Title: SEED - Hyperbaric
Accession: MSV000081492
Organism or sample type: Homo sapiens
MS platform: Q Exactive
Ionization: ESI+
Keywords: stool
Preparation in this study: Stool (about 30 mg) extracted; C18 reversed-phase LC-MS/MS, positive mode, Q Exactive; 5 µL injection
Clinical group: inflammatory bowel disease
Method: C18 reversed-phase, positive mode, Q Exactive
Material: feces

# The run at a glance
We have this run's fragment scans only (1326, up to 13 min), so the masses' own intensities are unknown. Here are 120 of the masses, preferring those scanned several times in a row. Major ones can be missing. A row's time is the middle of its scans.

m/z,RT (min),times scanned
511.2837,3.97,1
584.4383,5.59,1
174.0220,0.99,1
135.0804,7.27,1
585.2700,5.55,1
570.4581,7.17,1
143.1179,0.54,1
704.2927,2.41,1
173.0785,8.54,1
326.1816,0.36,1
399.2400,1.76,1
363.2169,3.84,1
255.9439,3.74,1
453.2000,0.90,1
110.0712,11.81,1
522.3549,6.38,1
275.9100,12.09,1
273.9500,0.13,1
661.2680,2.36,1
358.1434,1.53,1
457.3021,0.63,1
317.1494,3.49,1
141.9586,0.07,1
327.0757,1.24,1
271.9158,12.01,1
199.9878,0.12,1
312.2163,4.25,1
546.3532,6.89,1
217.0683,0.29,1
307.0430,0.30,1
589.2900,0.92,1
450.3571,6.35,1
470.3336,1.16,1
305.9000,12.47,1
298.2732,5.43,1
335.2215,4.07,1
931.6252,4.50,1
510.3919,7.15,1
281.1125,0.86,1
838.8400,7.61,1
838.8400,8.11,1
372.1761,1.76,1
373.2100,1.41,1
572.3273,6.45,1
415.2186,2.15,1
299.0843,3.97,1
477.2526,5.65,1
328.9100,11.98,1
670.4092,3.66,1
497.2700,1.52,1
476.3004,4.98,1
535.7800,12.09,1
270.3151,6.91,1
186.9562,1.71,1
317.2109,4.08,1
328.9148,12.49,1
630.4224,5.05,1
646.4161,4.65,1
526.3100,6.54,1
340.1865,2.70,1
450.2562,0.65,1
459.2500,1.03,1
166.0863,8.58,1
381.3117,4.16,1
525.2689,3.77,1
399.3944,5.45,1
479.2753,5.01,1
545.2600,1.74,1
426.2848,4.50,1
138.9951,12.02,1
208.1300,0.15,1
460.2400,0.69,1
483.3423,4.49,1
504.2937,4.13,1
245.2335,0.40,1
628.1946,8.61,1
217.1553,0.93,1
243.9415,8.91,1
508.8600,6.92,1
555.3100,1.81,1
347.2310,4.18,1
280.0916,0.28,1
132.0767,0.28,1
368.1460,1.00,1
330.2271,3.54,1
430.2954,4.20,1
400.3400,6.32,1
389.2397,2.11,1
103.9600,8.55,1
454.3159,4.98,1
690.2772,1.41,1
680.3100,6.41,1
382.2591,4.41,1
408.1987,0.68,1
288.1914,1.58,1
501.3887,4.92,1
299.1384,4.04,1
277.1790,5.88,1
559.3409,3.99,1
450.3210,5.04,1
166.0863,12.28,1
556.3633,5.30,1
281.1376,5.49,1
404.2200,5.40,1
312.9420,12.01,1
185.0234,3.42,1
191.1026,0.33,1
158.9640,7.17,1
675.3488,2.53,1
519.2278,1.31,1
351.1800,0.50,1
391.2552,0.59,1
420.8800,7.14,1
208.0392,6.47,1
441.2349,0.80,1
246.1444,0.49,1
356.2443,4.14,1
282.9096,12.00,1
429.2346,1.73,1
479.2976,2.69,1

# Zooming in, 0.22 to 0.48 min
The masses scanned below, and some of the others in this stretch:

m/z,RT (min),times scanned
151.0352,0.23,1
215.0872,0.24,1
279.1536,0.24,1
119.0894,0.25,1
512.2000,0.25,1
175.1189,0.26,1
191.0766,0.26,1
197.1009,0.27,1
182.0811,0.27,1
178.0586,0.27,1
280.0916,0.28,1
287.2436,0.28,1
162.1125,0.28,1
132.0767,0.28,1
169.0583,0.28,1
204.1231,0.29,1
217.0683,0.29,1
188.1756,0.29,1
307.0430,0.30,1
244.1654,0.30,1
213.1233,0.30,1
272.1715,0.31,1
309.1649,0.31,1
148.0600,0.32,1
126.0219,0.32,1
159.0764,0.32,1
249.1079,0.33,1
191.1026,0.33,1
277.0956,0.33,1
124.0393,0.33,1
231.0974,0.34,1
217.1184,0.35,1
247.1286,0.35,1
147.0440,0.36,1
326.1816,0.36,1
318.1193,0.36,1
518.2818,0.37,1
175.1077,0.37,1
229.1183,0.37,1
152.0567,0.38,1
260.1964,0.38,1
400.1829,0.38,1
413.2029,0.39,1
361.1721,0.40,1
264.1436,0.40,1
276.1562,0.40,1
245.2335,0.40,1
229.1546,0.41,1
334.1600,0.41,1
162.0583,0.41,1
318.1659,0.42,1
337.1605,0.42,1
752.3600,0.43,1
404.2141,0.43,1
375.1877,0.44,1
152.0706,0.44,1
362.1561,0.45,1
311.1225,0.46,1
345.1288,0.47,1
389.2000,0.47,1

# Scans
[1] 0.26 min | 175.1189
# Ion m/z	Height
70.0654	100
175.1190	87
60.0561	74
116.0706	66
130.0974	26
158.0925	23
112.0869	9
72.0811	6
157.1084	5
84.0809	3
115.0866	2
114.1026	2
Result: Putatively Arginine (C6H14N4O2, [M+H]+): N=C(N)NCCCC(N)C(=O)O.
Assigned peaks:
- 70.0654 = C4H8N+ loss of C2H7N3O2
- 72.0811 = C4H10N+ loss of C2H5N3O2
- 112.0869 = C5H10N3+ loss of CH5NO2
- 114.1026 = C5H12N3+ loss of CH3NO2
- 115.0866 = C5H11N2O+ loss of CH4N2O
- 116.0706 = C5H10NO2+ from *CCCC(N)C(=O)O
- 130.0974 = C5H12N3O+ loss of CH3NO
- 157.1084 = C6H13N4O+ loss of H2O
- 158.0925 = C6H12N3O2+ loss of NH3
- 175.1190 = C6H15N4O2+ (precursor)

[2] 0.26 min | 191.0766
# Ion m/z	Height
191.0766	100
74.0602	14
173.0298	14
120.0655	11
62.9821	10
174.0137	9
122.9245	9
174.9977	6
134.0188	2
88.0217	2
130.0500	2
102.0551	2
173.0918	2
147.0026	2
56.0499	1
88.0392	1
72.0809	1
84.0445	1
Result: Fragments with one fitting formula: 120.0655 C4H10NO3+, 88.0392 C3H6NO2+. No confident formula. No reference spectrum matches.

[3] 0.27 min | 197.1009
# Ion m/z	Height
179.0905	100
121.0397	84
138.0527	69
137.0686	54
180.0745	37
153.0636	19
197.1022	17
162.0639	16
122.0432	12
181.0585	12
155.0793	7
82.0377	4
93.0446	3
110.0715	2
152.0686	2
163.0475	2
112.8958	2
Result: Comes out with scan 1, and the two masses fit one molecule, C6H14N4O2, as [M+H]+ there and [M+Na]+ here. The ion is then C6H14N4NaO2+.
Ranked candidates for C6H14N4O2 [M+Na]+:
- Arginine, NC(N)=NCCCC(N)C(=O)O: 31%
- other: 69%
Assigned peaks:
- 137.0686 = C5H10N2NaO+ loss of CH4N2O
- 138.0527 = C5H9NNaO2+ loss of CH5N3
- 153.0636 = C5H10N2NaO2+ loss of CH4N2
- 155.0793 = C5H12N2NaO2+ loss of CH2N2
- 179.0905 = C6H12N4NaO+ loss of H2O
- 180.0745 = C6H11N3NaO2+ loss of NH3
- 197.1022 = C6H14N4NaO2+ (precursor)

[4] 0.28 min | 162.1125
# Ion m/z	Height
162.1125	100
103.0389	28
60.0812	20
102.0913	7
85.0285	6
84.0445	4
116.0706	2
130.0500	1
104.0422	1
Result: Ion formula C7H16NO3+; adduct and structure open. (p = 1.00).
Assigned peaks:
- 60.0812 = C3H10N+ loss of C4H6O3
- 84.0445 = C4H6NO+
- 85.0285 = C4H5O2+
- 102.0913 = C5H12NO+ loss of C2H4O2
- 103.0389 = C4H7O3+ loss of C3H9N
- 116.0706 = C5H10NO2+ loss of C2H6O
- 162.1125 = C7H16NO3+ (precursor)

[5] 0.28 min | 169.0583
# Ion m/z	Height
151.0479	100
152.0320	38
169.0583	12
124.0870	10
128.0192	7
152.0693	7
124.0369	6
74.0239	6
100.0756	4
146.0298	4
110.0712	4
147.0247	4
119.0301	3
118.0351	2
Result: [M+Na]+ of C5H10N2O3, probably Glutamine, NC(=O)CCC(N)C(=O)O. (p = 0.80). Likely class: Carboxylic acids and derivatives.
Ranked candidates for C5H10N2O3 [M+Na]+:
- Glutamine, NC(=O)CCC(N)C(=O)O: 80%
- other: 20%
Assigned peaks:
- 74.0239 = C2H4NO2+ loss of C3H6NNaO
- 100.0756 = C5H10NO+ loss of NNaO2
- 124.0369 = C4H7NNaO2+ loss of CH3NO
- 151.0479 = C5H8N2NaO2+ loss of H2O
- 152.0320 = C5H7NNaO3+ loss of NH3
- 169.0583 = C5H10N2NaO3+ (precursor)

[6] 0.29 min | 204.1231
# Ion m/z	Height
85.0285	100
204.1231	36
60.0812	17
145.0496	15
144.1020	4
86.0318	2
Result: [M]+, C9H18NO4, CC(=O)OC(CC(=O)O)C[N+](C)(C)C, Acetylcarnitine [level 2] Stereochemistry is not determined. (Lipids and lipid-like molecules / Fatty Acyls).
Assigned peaks:
- 60.0812 = C3H10N+ protonated trimethylamine
- 85.0285 = C4H5O2+ acylcarnitine marker
- 144.1020 = C7H14NO2+ loss of C2H4O2
- 145.0496 = C6H9O4+ from *CC(CC(=O)O)OC(C)=O
- 204.1231 = C9H18NO4+ (precursor)

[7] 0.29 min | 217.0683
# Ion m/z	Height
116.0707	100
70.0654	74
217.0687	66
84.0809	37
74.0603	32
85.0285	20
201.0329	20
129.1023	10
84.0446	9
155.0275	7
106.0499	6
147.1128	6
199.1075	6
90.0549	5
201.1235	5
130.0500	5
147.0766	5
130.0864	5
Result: Fragments with one fitting formula: 147.0766 C5H11N2O3+, 106.0499 C3H8NO3+, 84.0446 C4H6NO+, 74.0603 C3H8NO+, 70.0654 C4H8N+. No confident formula. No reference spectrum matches.

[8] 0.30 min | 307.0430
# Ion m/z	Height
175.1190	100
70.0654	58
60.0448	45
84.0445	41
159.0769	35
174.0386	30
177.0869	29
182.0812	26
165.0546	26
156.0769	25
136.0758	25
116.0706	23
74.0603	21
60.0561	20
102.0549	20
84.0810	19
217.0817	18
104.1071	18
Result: Fragments with one fitting formula: 159.0769 C6H11N2O3+, 156.0769 C6H10N3O2+, 116.0706 C5H10NO2+, 104.1071 C5H14NO+, 102.0549 C4H8NO2+, 84.0810 C5H10N+, 84.0445 C4H6NO+, 74.0603 C3H8NO+, 70.0654 C4H8N+, 60.0448 C2H6NO+. No confident formula. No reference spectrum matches.

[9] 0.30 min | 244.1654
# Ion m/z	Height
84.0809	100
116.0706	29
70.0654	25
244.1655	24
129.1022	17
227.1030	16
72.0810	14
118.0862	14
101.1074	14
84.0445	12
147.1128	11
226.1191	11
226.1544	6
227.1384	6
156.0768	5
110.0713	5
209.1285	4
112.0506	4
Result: Tentative: Lysylproline (C11H21N3O3, [M+H]+), NCCCCC(N)C(=O)N1CCCC1C(=O)O, or a close isomer. (Organic acids and derivatives / Carboxylic acids and derivatives).
Assigned peaks:
- 70.0654 = C4H8N+ loss of C7H14N2O3
- 72.0810 = C4H10N+ loss of C7H12N2O3
- 84.0445 = C4H6NO+ loss of C7H16N2O2
- 84.0809 = C5H10N+ loss of C6H12N2O3
- 101.1074 = C5H13N2+ loss of C6H9NO3
- 112.0506 = C4H6N3O+ loss of C7H16O2
- 116.0706 = C5H10NO2+ loss of C6H12N2O
- 129.1022 = C6H13N2O+ loss of C5H9NO2
- 147.1128 = C6H15N2O2+ loss of C5H7NO
- 209.1285 = C11H17N2O2+ loss of H2O + NH3
- 226.1544 = C11H20N3O2+ loss of H2O
- 227.1384 = C11H19N2O3+ loss of NH3
- 244.1655 = C11H22N3O3+ (precursor)

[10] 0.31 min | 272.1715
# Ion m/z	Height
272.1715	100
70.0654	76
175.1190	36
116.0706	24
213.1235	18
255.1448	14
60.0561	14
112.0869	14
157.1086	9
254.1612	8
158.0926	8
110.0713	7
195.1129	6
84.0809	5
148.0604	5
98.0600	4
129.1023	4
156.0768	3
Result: Prolylarginine, C11H21N5O3, [M+H]+, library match (level 2). SMILES N=C(N)NCCCC(NC(=O)C1CCCN1)C(=O)O Isomers are not excluded. Class: Carboxylic acids and derivatives.
Assigned peaks:
- 70.0654 = C4H8N+ pyrrolinium (proline/pyrrolidine immonium)
- 84.0809 = C5H10N+ loss of C6H12N4O3
- 98.0600 = C5H8NO+ from *C(=O)C1CCCN1
- 110.0713 = C5H8N3+ loss of C6H14N2O3
- 112.0869 = C5H10N3+ loss of C6H12N2O3
- 116.0706 = C5H10NO2+ loss of C6H12N4O
- 156.0768 = C6H10N3O2+ loss of C5H12N2O
- 157.1086 = C6H13N4O+ loss of C5H9NO2
- 158.0926 = C6H12N3O2+ from *C(CCCNC(=N)N)C(=O)O
- 175.1190 = C6H15N4O2+ from *NC(CCCNC(=N)N)C(=O)O
- 195.1129 = C10H15N2O2+ loss of CH7N3O
- 213.1235 = C10H17N2O3+ from *CCCC(NC(=O)C1CCCN1)C(=O)O
- 254.1612 = C11H20N5O2+ loss of H2O
- 255.1448 = C11H19N4O3+ loss of NH3
- 272.1715 = C11H22N5O3+ (precursor)

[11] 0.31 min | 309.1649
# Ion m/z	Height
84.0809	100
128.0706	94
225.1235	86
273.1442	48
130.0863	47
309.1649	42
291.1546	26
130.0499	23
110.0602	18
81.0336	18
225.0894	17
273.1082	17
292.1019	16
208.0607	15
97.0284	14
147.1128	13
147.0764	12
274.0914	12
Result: Level 3: C12H24N2O7 | [M+H]+ | fructosyl-lysine or isomer | NC(CCCCNCC(=O)C(O)C(O)C(O)CO)C(=O)O. Class: Organic acids and derivatives > Carboxylic acids and derivatives.
Assigned peaks:
- 81.0336 = C5H5O+
- 84.0809 = C5H10N+
- 110.0602 = C6H8NO+
- 128.0706 = C6H10NO2+ loss of C6H15NO5
- 130.0863 = C6H12NO2+ loss of C6H13NO5
- 147.0764 = C5H11N2O3+ loss of C7H14O4
- 147.1128 = C6H15N2O2+ loss of C6H10O5
- 225.1235 = C11H17N2O3+
- 273.1442 = C12H21N2O5+ loss of 2 H2O
- 291.1546 = C12H23N2O6+ loss of H2O
- 309.1649 = C12H25N2O7+ (precursor)

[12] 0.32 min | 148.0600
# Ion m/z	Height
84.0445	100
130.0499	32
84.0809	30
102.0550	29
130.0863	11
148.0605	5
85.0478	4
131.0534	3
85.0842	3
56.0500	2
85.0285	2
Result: Neutral formula C5H9NO4 ([M+H]+); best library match glutamic acid, SMILES NC(CCC(=O)O)C(=O)O. Compound class: Carboxylic acids and derivatives.
Assigned peaks:
- 56.0500 = C3H6N+ loss of C2H4O4
- 84.0445 = C4H6NO+ loss of CH2O2 + H2O
- 85.0285 = C4H5O2+ loss of CH5NO2
- 102.0550 = C4H8NO2+ loss of CH2O2
- 130.0499 = C5H8NO3+ loss of H2O
- 148.0605 = C5H10NO4+ (precursor)

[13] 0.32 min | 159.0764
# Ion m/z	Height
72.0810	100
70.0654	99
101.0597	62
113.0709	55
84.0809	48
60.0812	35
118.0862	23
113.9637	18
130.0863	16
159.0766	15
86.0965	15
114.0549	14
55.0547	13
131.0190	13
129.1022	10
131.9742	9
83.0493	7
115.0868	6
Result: Ion formula C6H11N2O3+; adduct and structure open. (p = 1.00).
Assigned peaks:
- 55.0547 = C4H7+ loss of C2H4N2O3
- 60.0812 = C3H10N+ loss of C3HNO3
- 70.0654 = C4H8N+ loss of C2H3NO3
- 72.0810 = C4H10N+ loss of C2HNO3
- 83.0493 = C5H7O+ loss of CH4N2O2
- 84.0809 = C5H10N+ loss of CHNO3
- 101.0597 = C5H9O2+ loss of CH2N2O
- 113.0709 = C5H9N2O+ loss of CH2O2
- 114.0549 = C5H8NO2+ loss of CH3NO
- 115.0868 = C5H11N2O+ loss of CO2
- 159.0766 = C6H11N2O3+ (precursor)

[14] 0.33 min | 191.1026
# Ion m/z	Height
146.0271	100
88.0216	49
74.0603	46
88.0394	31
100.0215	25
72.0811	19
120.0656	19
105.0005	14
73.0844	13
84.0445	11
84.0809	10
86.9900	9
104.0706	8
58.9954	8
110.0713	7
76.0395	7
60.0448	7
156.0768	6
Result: Best ion formula, uncertain: C7H15N2O4+. This ion alone may not settle the call. Much of the strong signal is not assigned to this ion.

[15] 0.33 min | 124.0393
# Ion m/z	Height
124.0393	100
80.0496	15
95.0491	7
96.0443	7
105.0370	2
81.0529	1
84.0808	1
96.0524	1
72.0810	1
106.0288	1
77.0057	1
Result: Likely formula C6H5NO2 ([M+H]+, ion C6H6NO2+). (p = 0.97).
Ranked candidates for C6H5NO2 [M+H]+:
- nicotinic acid, O=C(O)c1cccnc1: 42%
- Isonicotinic acid, O=C(O)c1ccncc1: 6%
- 1,4-dihydrofuro[3,4-b]pyrrol-6-one, O=C1OCc2cc[nH]c21: 5%
- other: 47%
Assigned peaks:
- 80.0496 = C5H6N+ loss of CO2
- 96.0443 = C5H6NO+ loss of CO
- 106.0288 = C6H4NO+ loss of H2O
- 124.0393 = C6H6NO2+ (precursor)

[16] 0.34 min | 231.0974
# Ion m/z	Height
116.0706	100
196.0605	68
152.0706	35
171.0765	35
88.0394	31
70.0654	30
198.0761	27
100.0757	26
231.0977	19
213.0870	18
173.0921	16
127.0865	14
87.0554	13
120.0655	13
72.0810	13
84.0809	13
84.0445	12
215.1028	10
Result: Ion formula C9H15N2O5+; adduct and structure open. (p = 1.00). Likely class: Carboxylic acids and derivatives.
Assigned peaks:
- 70.0654 = C4H8N+ loss of C5H7NO5
- 72.0810 = C4H10N+ loss of C5H5NO5
- 84.0445 = C4H6NO+ loss of C5H9NO4
- 84.0809 = C5H10N+ loss of C4H5NO5
- 87.0554 = C3H7N2O+ loss of C6H8O4
- 88.0394 = C3H6NO2+ loss of C6H9NO3
- 100.0757 = C5H10NO+ loss of C4H5NO4
- 116.0706 = C5H10NO2+ loss of C4H5NO3
- 120.0655 = C4H10NO3+ loss of C5H5NO2
- 127.0865 = C6H11N2O+ loss of C3H4O4
- 152.0706 = C8H10NO2+ loss of CH5NO3
- 171.0765 = C7H11N2O3+ loss of C2H4O2
- 173.0921 = C7H13N2O3+ loss of C2H2O2
- 196.0605 = C9H10NO4+ loss of H2O + NH3
- 213.0870 = C9H13N2O4+ loss of H2O
- 231.0977 = C9H15N2O5+ (precursor)

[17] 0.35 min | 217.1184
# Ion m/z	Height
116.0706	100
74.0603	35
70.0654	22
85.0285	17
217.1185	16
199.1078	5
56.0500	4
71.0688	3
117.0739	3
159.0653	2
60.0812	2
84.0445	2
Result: Level 2: H-thr-pro-oh | C9H16N2O4 | [M+H]+ | CC(O)C(N)C(=O)N1CCCC1C(=O)O Regioisomers cannot be ruled out by MS2. Class: Organic acids and derivatives / Carboxylic acids and derivatives.
Assigned peaks:
- 56.0500 = C3H6N+ loss of C6H11NO4
- 70.0654 = C4H8N+ pyrrolinium (proline/pyrrolidine immonium)
- 74.0603 = C3H8NO+ loss of C6H9NO3
- 84.0445 = C4H6NO+ loss of C5H11NO3
- 116.0706 = C5H10NO2+ from *N1CCCC1C(=O)O
- 199.1078 = C9H15N2O3+ loss of H2O
- 217.1185 = C9H17N2O4+ (precursor)

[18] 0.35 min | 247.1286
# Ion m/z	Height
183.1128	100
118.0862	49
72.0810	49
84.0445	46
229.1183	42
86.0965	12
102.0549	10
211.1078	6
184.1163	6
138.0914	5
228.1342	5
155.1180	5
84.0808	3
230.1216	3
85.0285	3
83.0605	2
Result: [M+H]+ of C10H18N2O5; a weak lead is H-glu-val-oh, CC(C)C(NC(=O)C(N)CCC(=O)O)C(=O)O or something close to it. (p = 0.66). Likely class: Carboxylic acids and derivatives.
Assigned peaks:
- 72.0810 = C4H10N+ loss of C6H9NO5
- 84.0445 = C4H6NO+ loss of C6H13NO4
- 86.0965 = C5H12N+ loss of C5H7NO5
- 102.0549 = C4H8NO2+ loss of C6H11NO3
- 118.0862 = C5H12NO2+ loss of C5H7NO3
- 138.0914 = C8H12NO+ loss of C2H7NO4
- 155.1180 = C8H15N2O+ loss of C2H4O4
- 183.1128 = C9H15N2O2+ loss of CH2O2 + H2O
- 211.1078 = C10H15N2O3+ loss of 2 H2O
- 229.1183 = C10H17N2O4+ loss of H2O

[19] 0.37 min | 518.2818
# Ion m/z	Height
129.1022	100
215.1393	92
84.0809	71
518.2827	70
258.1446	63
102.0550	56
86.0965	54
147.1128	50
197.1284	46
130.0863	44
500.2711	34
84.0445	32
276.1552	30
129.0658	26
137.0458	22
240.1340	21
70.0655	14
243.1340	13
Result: Likely formula C22H39N5O9 ([M+H]+, ion C22H40N5O9+). (p = 0.92).
Assigned peaks:
- 70.0655 = C4H8N+
- 84.0445 = C4H6NO+
- 84.0809 = C5H10N+
- 86.0965 = C5H12N+
- 102.0550 = C4H8NO2+
- 129.0658 = C5H9N2O2+
- 129.1022 = C6H13N2O+
- 130.0863 = C6H12NO2+
- 137.0458 = C5H5N4O+
- 147.1128 = C6H15N2O2+
- 197.1284 = C10H17N2O2+
- 215.1393 = C10H19N2O3+
- 240.1340 = C11H18N3O3+
- 243.1340 = C11H19N2O4+
- 258.1446 = C11H20N3O4+
- 276.1552 = C11H22N3O5+
- 500.2711 = C22H38N5O8+ loss of H2O
- 518.2827 = C22H40N5O9+ (precursor)

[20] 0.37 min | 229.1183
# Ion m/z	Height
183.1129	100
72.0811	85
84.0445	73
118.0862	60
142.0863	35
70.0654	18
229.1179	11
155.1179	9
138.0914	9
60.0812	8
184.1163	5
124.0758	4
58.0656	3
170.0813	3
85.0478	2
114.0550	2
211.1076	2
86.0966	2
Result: Comes out with scan 18, and the two masses fit one molecule, C10H18N2O5, as [M+H]+ there and [M+H-H2O]+ here. So this ion is probably C10H17N2O4+.
Assigned peaks:
- 60.0812 = C3H10N+ loss of C7H7NO4
- 70.0654 = C4H8N+ loss of C6H9NO4
- 72.0811 = C4H10N+ loss of C6H7NO4
- 84.0445 = C4H6NO+ loss of C6H11NO3
- 118.0862 = C5H12NO2+ loss of C5H5NO2
- 124.0758 = C7H10NO+ loss of C3H7NO3
- 138.0914 = C8H12NO+ loss of C2H5NO3
- 142.0863 = C7H12NO2+ loss of C3H5NO2
- 155.1179 = C8H15N2O+ loss of C2H2O3
- 183.1129 = C9H15N2O2+ loss of CH2O2
- 229.1179 = C10H17N2O4+ (precursor)

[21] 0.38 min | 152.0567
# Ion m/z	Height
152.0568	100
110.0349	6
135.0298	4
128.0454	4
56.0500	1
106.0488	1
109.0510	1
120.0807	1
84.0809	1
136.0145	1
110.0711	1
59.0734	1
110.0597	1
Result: Ion formula C5H6N5O+; adduct and structure open. (p = 1.00). Likely class: Imidazopyrimidines.
Assigned peaks:
- 56.0500 = C3H6N+ loss of C2N4O
- 109.0510 = C4H5N4+ loss of HNCO
- 110.0349 = C4H4N3O+ loss of CH2N2
- 110.0597 = C4H6N4+•
- 135.0298 = C5H3N4O+ loss of NH3
- 152.0568 = C5H6N5O+ (precursor)

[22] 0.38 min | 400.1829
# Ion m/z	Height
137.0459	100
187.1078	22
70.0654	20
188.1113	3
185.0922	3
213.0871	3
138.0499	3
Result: Fragments with one fitting formula: 137.0459 C5H5N4O+, 70.0654 C4H8N+. Tentative formulas, best first: C16H26N5O7+ 0.15. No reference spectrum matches.

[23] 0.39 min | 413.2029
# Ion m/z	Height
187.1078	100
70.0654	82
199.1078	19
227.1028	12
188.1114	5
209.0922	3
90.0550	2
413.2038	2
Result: Likely formula C18H28N4O7 ([M+H]+, ion C18H29N4O7+). (p = 0.98). Likely class: Polypeptides.
Ranked candidates for C18H28N4O7 [M+H]+:
- CC(NC(=O)C1CCCN1C(=O)C(CCC(=O)O)NC(=O)C1CCCN1)C(=O)O (in silico): 20%
- other: 80%
Assigned peaks:
- 70.0654 = C4H8N+
- 187.1078 = C8H15N2O3+
- 199.1078 = C9H15N2O3+
- 227.1028 = C10H15N2O4+ loss of C8H14N2O3
- 413.2038 = C18H29N4O7+ (precursor)

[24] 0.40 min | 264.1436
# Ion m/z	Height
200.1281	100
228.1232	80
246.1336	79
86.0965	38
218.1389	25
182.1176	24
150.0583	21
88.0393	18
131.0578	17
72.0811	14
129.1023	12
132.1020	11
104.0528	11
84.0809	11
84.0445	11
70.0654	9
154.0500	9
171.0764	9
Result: Likely formula C11H21NO6 ([M+H]+, ion C11H22NO6+). (p = 0.96). Likely class: Carboxylic acids and derivatives.
Ranked candidates for C11H21NO6 [M+H]+:
- CC(C)CC(NCC(=O)C(O)C(O)CO)C(=O)O: 42%
- CC(C)CC(NCC1(O)OCC(O)C1O)C(=O)O (in silico): 6%
- CCC(C)C(NCC(=O)C(O)C(O)CO)C(=O)O: 4%
- other: 48%
Assigned peaks:
- 70.0654 = C4H8N+ loss of C7H14O6
- 72.0811 = C4H10N+ loss of C7H12O6
- 84.0445 = C4H6NO+ loss of C7H16O5
- 84.0809 = C5H10N+ loss of C6H12O6
- 86.0965 = C5H12N+ loss of C6H10O6
- 88.0393 = C3H6NO2+ loss of C8H16O4
- 132.1020 = C6H14NO2+ loss of C5H8O4
- 182.1176 = C10H16NO2+
- 200.1281 = C10H18NO3+ loss of CH2O2 + H2O
- 218.1389 = C10H20NO4+ loss of CH2O2
- 228.1232 = C11H18NO4+ loss of 2 H2O
- 246.1336 = C11H20NO5+ loss of H2O

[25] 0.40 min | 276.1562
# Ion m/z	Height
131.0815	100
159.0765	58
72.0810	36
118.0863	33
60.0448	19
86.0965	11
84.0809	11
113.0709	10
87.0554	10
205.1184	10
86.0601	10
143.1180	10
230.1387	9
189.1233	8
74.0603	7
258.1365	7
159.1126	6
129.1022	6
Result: Likely formula C11H21N3O5 ([M+H]+, ion C11H22N3O5+). (p = 0.99). Likely class: Carboxylic acids and derivatives.
Ranked candidates for C11H21N3O5 [M+H]+:
- Ser-Ala-Val, CC(NC(=O)C(N)CO)C(=O)NC(C(=O)O)C(C)C: 41%
- Ala-Ser-Val, CC(N)C(=O)NC(CO)C(=O)NC(C(=O)O)C(C)C: 3%
- other: 56%
Assigned peaks:
- 60.0448 = C2H6NO+
- 72.0810 = C4H10N+
- 74.0603 = C3H8NO+
- 84.0809 = C5H10N+ loss of C6H12N2O5
- 86.0601 = C4H8NO+ loss of C7H14N2O4
- 86.0965 = C5H12N+ loss of C6H10N2O5
- 87.0554 = C3H7N2O+ loss of C8H15NO4
- 113.0709 = C5H9N2O+ loss of C6H13NO4
- 118.0863 = C5H12NO2+ loss of C6H10N2O3
- 129.1022 = C6H13N2O+ loss of C5H9NO4
- 131.0815 = C5H11N2O2+ loss of C6H11NO3
- 143.1180 = C7H15N2O+ loss of C4H7NO4
- 159.0765 = C6H11N2O3+ loss of C5H11NO2
- 159.1126 = C7H15N2O2+ loss of C4H7NO3
- 189.1233 = C8H17N2O3+ loss of C3H5NO2
- 205.1184 = C8H17N2O4+ loss of C3H5NO

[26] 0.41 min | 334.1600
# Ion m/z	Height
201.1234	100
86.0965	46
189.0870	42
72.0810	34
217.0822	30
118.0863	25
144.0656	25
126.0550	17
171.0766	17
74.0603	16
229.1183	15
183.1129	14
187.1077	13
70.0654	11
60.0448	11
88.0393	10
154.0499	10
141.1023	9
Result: Likely formula C13H23N3O7 ([M+H]+, ion C13H24N3O7+). (p = 0.98).
Assigned peaks:
- 60.0448 = C2H6NO+
- 70.0654 = C4H8N+
- 72.0810 = C4H10N+
- 74.0603 = C3H8NO+
- 86.0965 = C5H12N+
- 88.0393 = C3H6NO2+
- 118.0863 = C5H12NO2+
- 126.0550 = C6H8NO2+
- 141.1023 = C7H13N2O+ loss of C6H11NO6
- 144.0656 = C6H10NO3+ loss of C7H14N2O4
- 154.0499 = C7H8NO3+ loss of C6H16N2O4
- 171.0766 = C7H11N2O3+ loss of C6H13NO4
- 183.1129 = C9H15N2O2+ loss of C4H9NO5
- 187.1077 = C8H15N2O3+ loss of C5H9NO4
- 189.0870 = C7H13N2O4+ loss of C6H11NO3
- 201.1234 = C9H17N2O3+ loss of C4H7NO4
- 217.0822 = C8H13N2O5+ loss of C5H11NO2
- 229.1183 = C10H17N2O4+ loss of C3H7NO3

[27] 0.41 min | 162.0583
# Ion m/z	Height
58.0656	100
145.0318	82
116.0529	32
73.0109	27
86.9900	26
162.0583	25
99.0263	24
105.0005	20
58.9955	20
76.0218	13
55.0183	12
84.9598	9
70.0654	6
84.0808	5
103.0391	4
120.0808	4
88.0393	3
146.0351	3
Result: Ion formula C6H12NO2S+; adduct and structure open. (p = 1.00).
Assigned peaks:
- 55.0183 = C3H3O+ loss of C3H9NOS
- 58.0656 = C3H8N+ loss of C3H4O2S
- 58.9955 = C2H3S+ loss of C4H9NO2
- 70.0654 = C4H8N+ loss of C2H4O2S
- 73.0109 = C3H5S+ loss of C3H7NO2
- 76.0218 = C2H6NS+ loss of C4H6O2
- 84.0808 = C5H10N+ loss of CH2O2S
- 86.9900 = C3H3OS+ loss of C3H9NO
- 99.0263 = C5H7S+ loss of CH5NO2
- 105.0005 = C3H5O2S+ loss of C3H7N
- 116.0529 = C5H10NS+ loss of CH2O2
- 145.0318 = C6H9O2S+ loss of NH3
- 162.0583 = C6H12NO2S+ (precursor)

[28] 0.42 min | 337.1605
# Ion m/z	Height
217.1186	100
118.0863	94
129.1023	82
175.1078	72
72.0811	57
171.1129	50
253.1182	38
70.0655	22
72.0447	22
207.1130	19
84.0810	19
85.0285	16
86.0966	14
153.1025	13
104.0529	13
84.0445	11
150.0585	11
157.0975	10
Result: Likely formula C13H24N2O8 ([M+H]+, ion C13H25N2O8+). (p = 0.98). Likely class: Carboxylic acids and derivatives.
Ranked candidates for C13H24N2O8 [M+H]+:
- CC(C)C(NC(=O)CNC1OC(CO)C(O)C(O)C1O)C(=O)O (in silico): 8%
- CC(C)C(NC(=O)CNC(C=O)C(O)C(O)C(O)CO)C(=O)O (in silico): 3%
- CC(C)C(NC(=O)CNC1C(O)OC(CO)C(O)C1O)C(=O)O (in silico): 3%
- other: 86%
Assigned peaks:
- 70.0655 = C4H8N+
- 72.0447 = C3H6NO+
- 72.0811 = C4H10N+
- 84.0445 = C4H6NO+
- 84.0810 = C5H10N+
- 85.0285 = C4H5O2+
- 86.0966 = C5H12N+
- 118.0863 = C5H12NO2+
- 129.1023 = C6H13N2O+
- 153.1025 = C8H13N2O+ loss of C5H12O7
- 157.0975 = C7H13N2O2+ loss of C6H12O6
- 171.1129 = C8H15N2O2+ loss of C5H10O6
- 175.1078 = C7H15N2O3+ loss of C6H10O5
- 207.1130 = C11H15N2O2+
- 217.1186 = C9H17N2O4+ loss of C4H8O4
- 253.1182 = C12H17N2O4+

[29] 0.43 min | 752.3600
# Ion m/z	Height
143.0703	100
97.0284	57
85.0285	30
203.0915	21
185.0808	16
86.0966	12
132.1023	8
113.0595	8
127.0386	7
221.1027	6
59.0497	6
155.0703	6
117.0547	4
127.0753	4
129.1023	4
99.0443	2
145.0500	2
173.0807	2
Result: Fragments with one fitting formula: 155.0703 C8H11O3+, 143.0703 C7H11O3+, 132.1023 C6H14NO2+, 127.0386 C6H7O3+, 113.0595 C6H9O2+, 97.0284 C5H5O2+, 86.0966 C5H12N+, 85.0285 C4H5O2+, 59.0497 C3H7O+. Tentative formulas, best first: C36H54N3O14+ 0.19. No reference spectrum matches.

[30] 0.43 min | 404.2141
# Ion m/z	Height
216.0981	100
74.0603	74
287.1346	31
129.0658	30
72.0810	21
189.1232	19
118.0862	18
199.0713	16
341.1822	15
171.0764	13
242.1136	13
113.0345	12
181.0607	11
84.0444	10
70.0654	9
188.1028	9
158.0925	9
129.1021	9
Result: Likely formula C16H29N5O7 ([M+H]+, ion C16H30N5O7+). (p = 0.99). Likely class: Carboxylic acids and derivatives.
Ranked candidates for C16H29N5O7 [M+H]+:
- CC(NC(=O)C(CC(N)=O)NC(=O)C(N)C(C)O)C(=O)NC(C(=O)O)C(C)C (in silico): 20%
- other: 80%
Assigned peaks:
- 70.0654 = C4H8N+
- 72.0810 = C4H10N+
- 74.0603 = C3H8NO+
- 84.0444 = C4H6NO+
- 113.0345 = C4H5N2O2+
- 118.0862 = C5H12NO2+
- 129.0658 = C5H9N2O2+
- 129.1021 = C6H13N2O+
- 158.0925 = C6H12N3O2+
- 171.0764 = C7H11N2O3+
- 181.0607 = C8H9N2O3+
- 188.1028 = C7H14N3O3+
- 189.1232 = C8H17N2O3+
- 199.0713 = C8H11N2O4+
- 216.0981 = C8H14N3O4+ loss of C8H16N2O3
- 242.1136 = C10H16N3O4+ loss of C6H14N2O3
- 287.1346 = C11H19N4O5+ loss of C5H11NO2
- 341.1822 = C15H25N4O5+ loss of CH5NO2

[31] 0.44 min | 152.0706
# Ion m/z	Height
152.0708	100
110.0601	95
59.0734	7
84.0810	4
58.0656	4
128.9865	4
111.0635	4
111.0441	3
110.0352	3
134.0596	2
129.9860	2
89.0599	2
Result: Ion formula C8H10NO2+; adduct and structure open. (p = 1.00).
Assigned peaks:
- 110.0601 = C6H8NO+ loss of C2H2O
- 152.0708 = C8H10NO2+ (precursor)

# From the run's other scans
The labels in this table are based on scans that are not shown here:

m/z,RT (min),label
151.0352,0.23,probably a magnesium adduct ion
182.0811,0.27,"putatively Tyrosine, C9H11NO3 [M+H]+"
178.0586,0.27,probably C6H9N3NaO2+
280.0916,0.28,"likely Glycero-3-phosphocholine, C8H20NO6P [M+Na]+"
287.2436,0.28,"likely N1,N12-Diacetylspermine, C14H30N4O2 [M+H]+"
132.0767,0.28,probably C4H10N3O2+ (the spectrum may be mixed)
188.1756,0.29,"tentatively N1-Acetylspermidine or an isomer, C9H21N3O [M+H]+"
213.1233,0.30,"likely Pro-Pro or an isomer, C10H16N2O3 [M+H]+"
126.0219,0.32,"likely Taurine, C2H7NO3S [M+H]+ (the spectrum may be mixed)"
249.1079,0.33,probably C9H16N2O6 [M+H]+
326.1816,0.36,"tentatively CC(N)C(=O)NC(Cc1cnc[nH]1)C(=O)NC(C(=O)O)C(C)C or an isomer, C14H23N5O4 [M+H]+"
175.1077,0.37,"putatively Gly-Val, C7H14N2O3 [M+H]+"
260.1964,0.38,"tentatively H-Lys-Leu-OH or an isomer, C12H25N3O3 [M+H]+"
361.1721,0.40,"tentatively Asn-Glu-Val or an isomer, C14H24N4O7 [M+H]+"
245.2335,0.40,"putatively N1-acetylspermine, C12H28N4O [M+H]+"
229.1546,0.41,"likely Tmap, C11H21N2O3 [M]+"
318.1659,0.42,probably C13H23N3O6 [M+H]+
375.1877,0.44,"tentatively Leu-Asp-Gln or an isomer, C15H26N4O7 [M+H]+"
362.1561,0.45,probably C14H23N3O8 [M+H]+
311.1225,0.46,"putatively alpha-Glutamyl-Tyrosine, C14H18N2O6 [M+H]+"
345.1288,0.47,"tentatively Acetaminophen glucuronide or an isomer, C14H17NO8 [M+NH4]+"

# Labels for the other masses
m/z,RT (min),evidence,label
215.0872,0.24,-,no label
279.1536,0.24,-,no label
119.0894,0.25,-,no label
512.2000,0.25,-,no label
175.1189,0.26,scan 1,"putatively Arginine, C6H14N4O2 [M+H]+"
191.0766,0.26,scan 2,no label
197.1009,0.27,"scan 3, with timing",probably [M+Na]+ of the molecule that gives 175.1189 (putatively Arginine)
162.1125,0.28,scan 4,C7H16NO3+
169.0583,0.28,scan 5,"likely Glutamine, C5H10N2O3 [M+Na]+"
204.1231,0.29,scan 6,"putatively Acetylcarnitine, C9H18NO4 [M]+"
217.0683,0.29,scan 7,no label
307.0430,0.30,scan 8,no label
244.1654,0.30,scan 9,"tentatively Lysylproline or an isomer, C11H21N3O3 [M+H]+"
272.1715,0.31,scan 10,"putatively Prolylarginine, C11H21N5O3 [M+H]+"
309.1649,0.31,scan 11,"tentatively fructosyl-lysine or an isomer, C12H24N2O7 [M+H]+"
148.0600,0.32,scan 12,"putatively glutamic acid, C5H9NO4 [M+H]+"
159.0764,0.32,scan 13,C6H11N2O3+
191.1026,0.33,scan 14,tentatively C7H15N2O4+ (the spectrum may be mixed)
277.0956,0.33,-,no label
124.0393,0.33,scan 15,probably C6H5NO2 [M+H]+
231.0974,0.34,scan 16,C9H15N2O5+
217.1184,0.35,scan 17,"putatively H-thr-pro-oh, C9H16N2O4 [M+H]+"
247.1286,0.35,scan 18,"tentatively H-glu-val-oh or an isomer, C10H18N2O5 [M+H]+"
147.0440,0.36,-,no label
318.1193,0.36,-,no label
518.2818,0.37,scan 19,probably C22H39N5O9 [M+H]+
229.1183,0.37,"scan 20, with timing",probably [M+H-H2O]+ of the molecule that gives 247.1286 (tentatively H-glu-val-oh or an isomer)
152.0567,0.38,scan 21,C5H6N5O+
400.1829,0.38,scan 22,no label
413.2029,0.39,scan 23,probably C18H28N4O7 [M+H]+
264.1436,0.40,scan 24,probably C11H21NO6 [M+H]+
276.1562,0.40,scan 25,probably C11H21N3O5 [M+H]+
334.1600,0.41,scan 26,probably C13H23N3O7 [M+H]+
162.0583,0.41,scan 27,C6H12NO2S+
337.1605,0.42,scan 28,probably C13H24N2O8 [M+H]+
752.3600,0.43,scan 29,no label
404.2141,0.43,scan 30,probably C16H29N5O7 [M+H]+
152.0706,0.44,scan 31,C8H10NO2+
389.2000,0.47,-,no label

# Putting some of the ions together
- At 0.26 min, 2 masses probably come from one molecule, putatively Arginine (C6H14N4O2): 175.1189 [M+H]+ and 197.1009 [M+Na]+.
- At 0.35 min, 2 masses probably come from one molecule, tentatively H-glu-val-oh or an isomer (C10H18N2O5): 247.1286 [M+H]+ and 229.1183 [M+H-H2O]+.